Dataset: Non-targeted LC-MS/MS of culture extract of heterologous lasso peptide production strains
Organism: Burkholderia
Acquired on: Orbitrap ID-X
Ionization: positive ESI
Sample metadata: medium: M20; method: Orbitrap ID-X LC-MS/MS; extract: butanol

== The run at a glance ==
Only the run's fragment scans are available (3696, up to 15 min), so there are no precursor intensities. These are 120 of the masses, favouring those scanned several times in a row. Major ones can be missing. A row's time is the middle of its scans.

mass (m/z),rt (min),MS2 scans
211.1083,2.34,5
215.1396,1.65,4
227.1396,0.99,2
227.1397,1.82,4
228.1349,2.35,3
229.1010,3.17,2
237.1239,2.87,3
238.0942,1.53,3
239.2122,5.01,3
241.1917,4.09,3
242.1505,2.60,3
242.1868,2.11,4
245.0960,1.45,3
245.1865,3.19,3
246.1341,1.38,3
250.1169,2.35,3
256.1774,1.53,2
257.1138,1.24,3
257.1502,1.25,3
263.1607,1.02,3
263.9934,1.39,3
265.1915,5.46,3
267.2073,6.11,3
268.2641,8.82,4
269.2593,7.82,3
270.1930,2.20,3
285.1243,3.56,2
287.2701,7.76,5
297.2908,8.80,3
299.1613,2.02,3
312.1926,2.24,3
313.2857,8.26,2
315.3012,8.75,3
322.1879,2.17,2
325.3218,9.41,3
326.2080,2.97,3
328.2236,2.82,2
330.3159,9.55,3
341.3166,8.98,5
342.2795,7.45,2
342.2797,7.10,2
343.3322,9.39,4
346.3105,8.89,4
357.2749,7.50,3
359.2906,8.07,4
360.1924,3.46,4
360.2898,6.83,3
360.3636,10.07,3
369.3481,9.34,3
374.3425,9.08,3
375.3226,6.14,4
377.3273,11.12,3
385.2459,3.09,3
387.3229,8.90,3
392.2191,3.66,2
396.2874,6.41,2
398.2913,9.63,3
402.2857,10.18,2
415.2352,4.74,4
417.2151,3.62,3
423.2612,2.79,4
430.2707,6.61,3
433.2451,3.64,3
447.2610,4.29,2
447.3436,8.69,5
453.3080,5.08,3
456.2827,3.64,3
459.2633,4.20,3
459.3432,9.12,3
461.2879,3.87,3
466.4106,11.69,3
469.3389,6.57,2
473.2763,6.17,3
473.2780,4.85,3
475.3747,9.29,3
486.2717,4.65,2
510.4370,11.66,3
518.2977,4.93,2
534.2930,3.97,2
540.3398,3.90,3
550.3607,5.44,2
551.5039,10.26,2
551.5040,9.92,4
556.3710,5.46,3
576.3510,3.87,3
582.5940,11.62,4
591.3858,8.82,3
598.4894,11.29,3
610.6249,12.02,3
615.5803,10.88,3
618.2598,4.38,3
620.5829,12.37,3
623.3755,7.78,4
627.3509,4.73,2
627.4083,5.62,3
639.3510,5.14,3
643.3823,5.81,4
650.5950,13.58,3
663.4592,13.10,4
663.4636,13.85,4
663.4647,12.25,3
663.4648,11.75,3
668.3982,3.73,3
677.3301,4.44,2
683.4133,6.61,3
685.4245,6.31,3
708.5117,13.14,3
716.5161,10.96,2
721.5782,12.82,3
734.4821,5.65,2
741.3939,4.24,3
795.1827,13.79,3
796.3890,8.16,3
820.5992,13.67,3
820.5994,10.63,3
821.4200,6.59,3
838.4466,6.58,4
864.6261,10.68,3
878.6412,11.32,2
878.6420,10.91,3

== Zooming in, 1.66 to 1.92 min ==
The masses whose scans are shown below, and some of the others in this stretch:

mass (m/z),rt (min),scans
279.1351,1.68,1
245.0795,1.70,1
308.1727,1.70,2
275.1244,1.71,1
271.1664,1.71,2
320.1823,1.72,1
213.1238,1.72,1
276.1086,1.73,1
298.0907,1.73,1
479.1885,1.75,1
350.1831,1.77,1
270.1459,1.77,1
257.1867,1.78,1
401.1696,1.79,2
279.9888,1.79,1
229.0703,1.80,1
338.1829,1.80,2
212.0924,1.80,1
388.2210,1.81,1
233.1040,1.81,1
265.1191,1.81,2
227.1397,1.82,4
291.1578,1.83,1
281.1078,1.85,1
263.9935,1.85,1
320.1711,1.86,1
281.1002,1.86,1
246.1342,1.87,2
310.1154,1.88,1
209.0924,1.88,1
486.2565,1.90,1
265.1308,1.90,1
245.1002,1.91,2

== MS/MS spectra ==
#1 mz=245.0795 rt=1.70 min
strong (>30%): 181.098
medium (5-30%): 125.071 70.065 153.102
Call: Low-mass fragments fit 153.102 C8H13N2O+, 125.071 C6H9N2O+, 70.065 C4H8N+.

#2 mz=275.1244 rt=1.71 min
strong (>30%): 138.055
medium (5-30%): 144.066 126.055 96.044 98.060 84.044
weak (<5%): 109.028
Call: Ion formula C11H19N2O6+; adduct and structure open. Estimated probability 0.98.
Peaks: 84.044 C4H6NO+; 96.044 C5H6NO+; 98.060 C5H8NO+; 109.028 C6H5O2+; 126.055 C6H8NO2+; 138.055 C7H8NO2+; 144.066 C6H10NO3+

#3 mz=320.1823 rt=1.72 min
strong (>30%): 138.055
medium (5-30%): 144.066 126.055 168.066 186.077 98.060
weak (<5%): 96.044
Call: Best ion formula, uncertain: C13H26N3O6+. Estimated probability 0.58.
Peaks: 96.044 C5H6NO+; 98.060 C5H8NO+; 126.055 C6H8NO2+; 138.055 C7H8NO2+; 144.066 C6H10NO3+; 168.066 C8H10NO3+; 186.077 C8H12NO4+

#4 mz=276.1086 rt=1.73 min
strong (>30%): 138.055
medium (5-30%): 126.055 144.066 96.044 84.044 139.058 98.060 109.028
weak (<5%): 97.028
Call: Ion formula C11H18NO7+; adduct and structure open. Estimated probability 1.00.
Peaks: 84.044 C4H6NO+; 96.044 C5H6NO+; 97.028 C5H5O2+; 98.060 C5H8NO+; 109.028 C6H5O2+; 126.055 C6H8NO2+; 138.055 C7H8NO2+; 144.066 C6H10NO3+

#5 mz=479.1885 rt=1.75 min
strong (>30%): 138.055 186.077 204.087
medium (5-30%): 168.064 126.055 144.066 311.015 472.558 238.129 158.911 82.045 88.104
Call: [M+H-H2O]+ of C19H32N2O13; probably (NAG)(NAM)-None, CC(=O)NC1C(OC2C(CO)OC(O)C(NC(C)=O)C2OC(C)C(=O)O)OC(CO)C(O)C1O or a near isomer. Estimated probability 0.80. Class: Organooxygen compounds.
Possible structures (probability): (NAG)(NAM)-None, CC(=O)NC1C(OC2C(CO)OC(O)C(NC(C)=O)C2OC(C)C(=O)O)OC(CO)C(O)C1O as [M+H-H2O]+: 0.47; (NAG)(anNAM)-None, CC(=O)NC1C(OC2C3COC(O3)C(NC(C)=O)C2OC(C)C(=O)O)OC(CO)C(O)C1O as [M+H]+: 0.07; beta-MurNAc-(1->4)-GlcpNAc, CC(=O)NC1C(O)OC(CO)C(OC2OC(CO)C(O)C(OC(C)C(=O)O)C2NC(C)=O)C1O as [M+H-H2O]+: 0.07; CC(=O)NC1C(OC(=O)C(C)OC2C(O)C(CO)OC(O)C2NC(C)=O)OC(CO)C(O)C1O as [M+H-H2O]+: 0.03; none of these: 0.36
Peaks: 126.055 C6H8NO2+; 138.055 C7H8NO2+; 144.066 C6H10NO3+; 186.077 C8H12NO4+; 204.087 C8H14NO5+; 238.129 C9H20NO6+

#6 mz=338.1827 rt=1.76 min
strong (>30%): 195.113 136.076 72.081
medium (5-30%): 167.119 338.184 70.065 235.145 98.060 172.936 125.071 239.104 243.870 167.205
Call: Ion C15H24N5O4+, likely [M+H]+ of C15H23N5O4; structure open. Estimated probability 0.79.
Peaks: 70.065 C4H8N+; 72.081 C4H10N+; 98.060 C5H8NO+; 125.071 C6H9N2O+; 136.076 C8H10NO+; 167.119 C9H15N2O+; 195.113 C10H15N2O2+; 235.145 C13H19N2O2+; 338.184 C15H24N5O4+ precursor

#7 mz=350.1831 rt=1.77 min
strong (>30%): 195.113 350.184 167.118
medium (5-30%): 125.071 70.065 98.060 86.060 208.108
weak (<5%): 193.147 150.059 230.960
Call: Low-mass fragments fit 167.118 C9H15N2O+, 125.071 C6H9N2O+, 98.060 C5H8NO+, 86.060 C4H8NO+, 70.065 C4H8N+. Tentative formulas, best first: C16H24N5O4+, score 0.35.

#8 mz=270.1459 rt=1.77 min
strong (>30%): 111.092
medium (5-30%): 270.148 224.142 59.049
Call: Best ion formula, uncertain: C12H20N3O4+. This ion alone may not settle the call. Estimated probability 0.72.
Peaks: 59.049 C3H7O+; 111.092 C6H11N2+; 270.148 C12H20N3O4+ precursor

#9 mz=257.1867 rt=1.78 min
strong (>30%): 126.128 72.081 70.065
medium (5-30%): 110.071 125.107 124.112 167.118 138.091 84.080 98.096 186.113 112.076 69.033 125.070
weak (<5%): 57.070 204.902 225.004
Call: Ion C13H25N2O3+, likely [M+H]+ of C13H24N2O3; structure open. Estimated probability 0.81.
Peaks: 57.070 C4H9+; 69.033 C4H5O+; 70.065 C4H8N+; 72.081 C4H10N+; 84.080 C5H10N+; 98.096 C6H12N+; 124.112 C8H14N+; 125.070 C6H9N2O+; 125.107 C7H13N2+; 126.128 C8H16N+; 138.091 C8H12NO+; 167.118 C9H15N2O+ (loss of C4H10O2); 186.113 C9H16NO3+ (loss of C4H9N)

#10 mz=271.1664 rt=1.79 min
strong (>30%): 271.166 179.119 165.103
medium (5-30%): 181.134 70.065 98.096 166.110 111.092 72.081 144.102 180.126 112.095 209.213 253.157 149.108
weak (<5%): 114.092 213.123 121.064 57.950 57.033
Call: Tentative formulas, best first: C13H23N2O4+, score 0.85. If right, neutral C13H22N2O4, [M+H]+. Under C13H23N2O4+: peaks explained: 213.123 C10H17N2O3+, 181.134 C10H17N2O+, 179.119 C10H15N2O+, 165.103 C9H13N2O+, 149.108 C9H13N2+, 144.102 C7H14NO2+, 121.064 C8H9O+, 114.092 C6H12NO+, 111.092 C6H11N2+, 98.096 C6H12N+, 72.081 C4H10N+, 70.065 C4H8N+, 57.033 C3H5O+.

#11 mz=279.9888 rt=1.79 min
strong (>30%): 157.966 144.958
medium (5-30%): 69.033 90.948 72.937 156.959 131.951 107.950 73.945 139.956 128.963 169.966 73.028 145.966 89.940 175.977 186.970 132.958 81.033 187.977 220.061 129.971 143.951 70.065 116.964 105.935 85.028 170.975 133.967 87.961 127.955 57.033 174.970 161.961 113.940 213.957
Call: Reads as inorganic or metal-containing ion. Estimated probability 0.80.

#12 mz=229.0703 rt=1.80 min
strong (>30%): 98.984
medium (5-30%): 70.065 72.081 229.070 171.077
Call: Ion C9H10N4NaO2+, likely [M+Na]+ of C9H10N4O2; structure open. This ion alone may not settle the call. Estimated probability 0.82.
Peaks: 70.065 C4H8N+; 229.070 C9H10N4NaO2+ precursor

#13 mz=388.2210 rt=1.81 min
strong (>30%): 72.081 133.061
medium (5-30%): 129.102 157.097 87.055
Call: Low-mass fragments fit 157.097 C7H13N2O2+, 129.102 C6H13N2O+, 87.055 C3H7N2O+, 72.081 C4H10N+.

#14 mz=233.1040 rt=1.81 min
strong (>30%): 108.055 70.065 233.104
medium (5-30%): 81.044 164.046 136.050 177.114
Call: Ion formula C11H13N4O2+; adduct and structure open. Estimated probability 1.00. Class: Carboxylic acids and derivatives.
Peaks: 70.065 C4H8N+; 81.044 C4H5N2+; 108.055 C5H6N3+; 136.050 C6H6N3O+ (loss of C5H7NO); 164.046 C7H6N3O2+ (loss of C4H7N); 233.104 C11H13N4O2+ precursor

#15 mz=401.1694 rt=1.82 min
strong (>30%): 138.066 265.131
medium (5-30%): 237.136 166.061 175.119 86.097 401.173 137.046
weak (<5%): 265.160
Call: Low-mass fragments fit 138.066 C6H8N3O+, 137.046 C5H5N4O+, 86.097 C5H12N+.

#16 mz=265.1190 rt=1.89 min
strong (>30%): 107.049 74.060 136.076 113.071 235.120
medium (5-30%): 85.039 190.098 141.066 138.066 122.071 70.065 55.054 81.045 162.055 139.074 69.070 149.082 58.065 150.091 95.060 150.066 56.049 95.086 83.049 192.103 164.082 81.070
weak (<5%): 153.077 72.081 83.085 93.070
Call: Ion C13H17N2O4+, likely [M+H]+ of C13H16N2O4; structure open. Estimated probability 0.89.
Possible structures for C13H16N2O4 [M+H]+ (probability): CC(O)C1NC(=O)C(Cc2ccc(O)cc2)NC1=O: 0.43; none of these: 0.57
Peaks: 55.054 C4H7+; 56.049 C3H6N+; 58.065 C3H8N+; 69.070 C5H9+; 70.065 C4H8N+; 72.081 C4H10N+; 74.060 C3H8NO+; 81.045 C4H5N2+; 81.070 C6H9+; 83.049 C5H7O+; 83.085 C6H11+; 85.039 C3H5N2O+; 93.070 C7H9+; 95.060 C5H7N2+; 95.086 C7H11+; 107.049 C7H7O+; 113.071 C5H9N2O+; 136.076 C8H10NO+; 141.066 C6H9N2O2+; 150.091 C9H12NO+; 162.055 C9H8NO2+

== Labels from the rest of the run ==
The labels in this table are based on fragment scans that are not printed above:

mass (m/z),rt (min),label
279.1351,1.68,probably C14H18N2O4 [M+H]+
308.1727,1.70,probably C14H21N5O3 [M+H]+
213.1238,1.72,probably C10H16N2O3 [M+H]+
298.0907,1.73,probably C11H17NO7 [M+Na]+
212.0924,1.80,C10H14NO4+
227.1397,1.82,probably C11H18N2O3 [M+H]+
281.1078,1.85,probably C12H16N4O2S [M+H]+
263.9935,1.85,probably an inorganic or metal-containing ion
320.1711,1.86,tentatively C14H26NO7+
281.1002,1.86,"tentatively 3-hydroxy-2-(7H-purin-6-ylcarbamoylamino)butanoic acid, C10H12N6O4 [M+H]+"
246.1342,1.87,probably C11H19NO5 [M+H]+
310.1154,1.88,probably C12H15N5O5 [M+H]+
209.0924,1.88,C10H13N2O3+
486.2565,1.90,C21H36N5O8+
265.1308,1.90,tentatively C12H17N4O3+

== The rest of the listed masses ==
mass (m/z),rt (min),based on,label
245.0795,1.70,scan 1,no label
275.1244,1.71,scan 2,C11H19N2O6+
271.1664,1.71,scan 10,no label
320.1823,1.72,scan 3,tentatively C13H26N3O6+
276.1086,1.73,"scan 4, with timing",probably [M+H]+ of the molecule that gives 298.0907 (C11H17NO7)
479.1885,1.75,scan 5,"likely (NAG)(NAM)-None or an isomer, C19H32N2O13 [M+H-H2O]+"
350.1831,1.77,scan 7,no label
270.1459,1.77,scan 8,tentatively C12H20N3O4+
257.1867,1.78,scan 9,probably C13H24N2O3 [M+H]+
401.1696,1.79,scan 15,no label
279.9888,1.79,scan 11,probably an inorganic or metal-containing ion
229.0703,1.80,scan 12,probably C9H10N4O2 [M+Na]+
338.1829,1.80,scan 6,probably C15H23N5O4 [M+H]+
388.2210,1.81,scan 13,no label
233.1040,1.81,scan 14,C11H13N4O2+
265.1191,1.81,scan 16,probably C13H16N2O4 [M+H]+
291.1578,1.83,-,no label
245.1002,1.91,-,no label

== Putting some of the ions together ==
- At 1.73 min, 2 masses probably come from one molecule, C11H17NO7: 298.0907 [M+Na]+ and 276.1086 [M+H]+.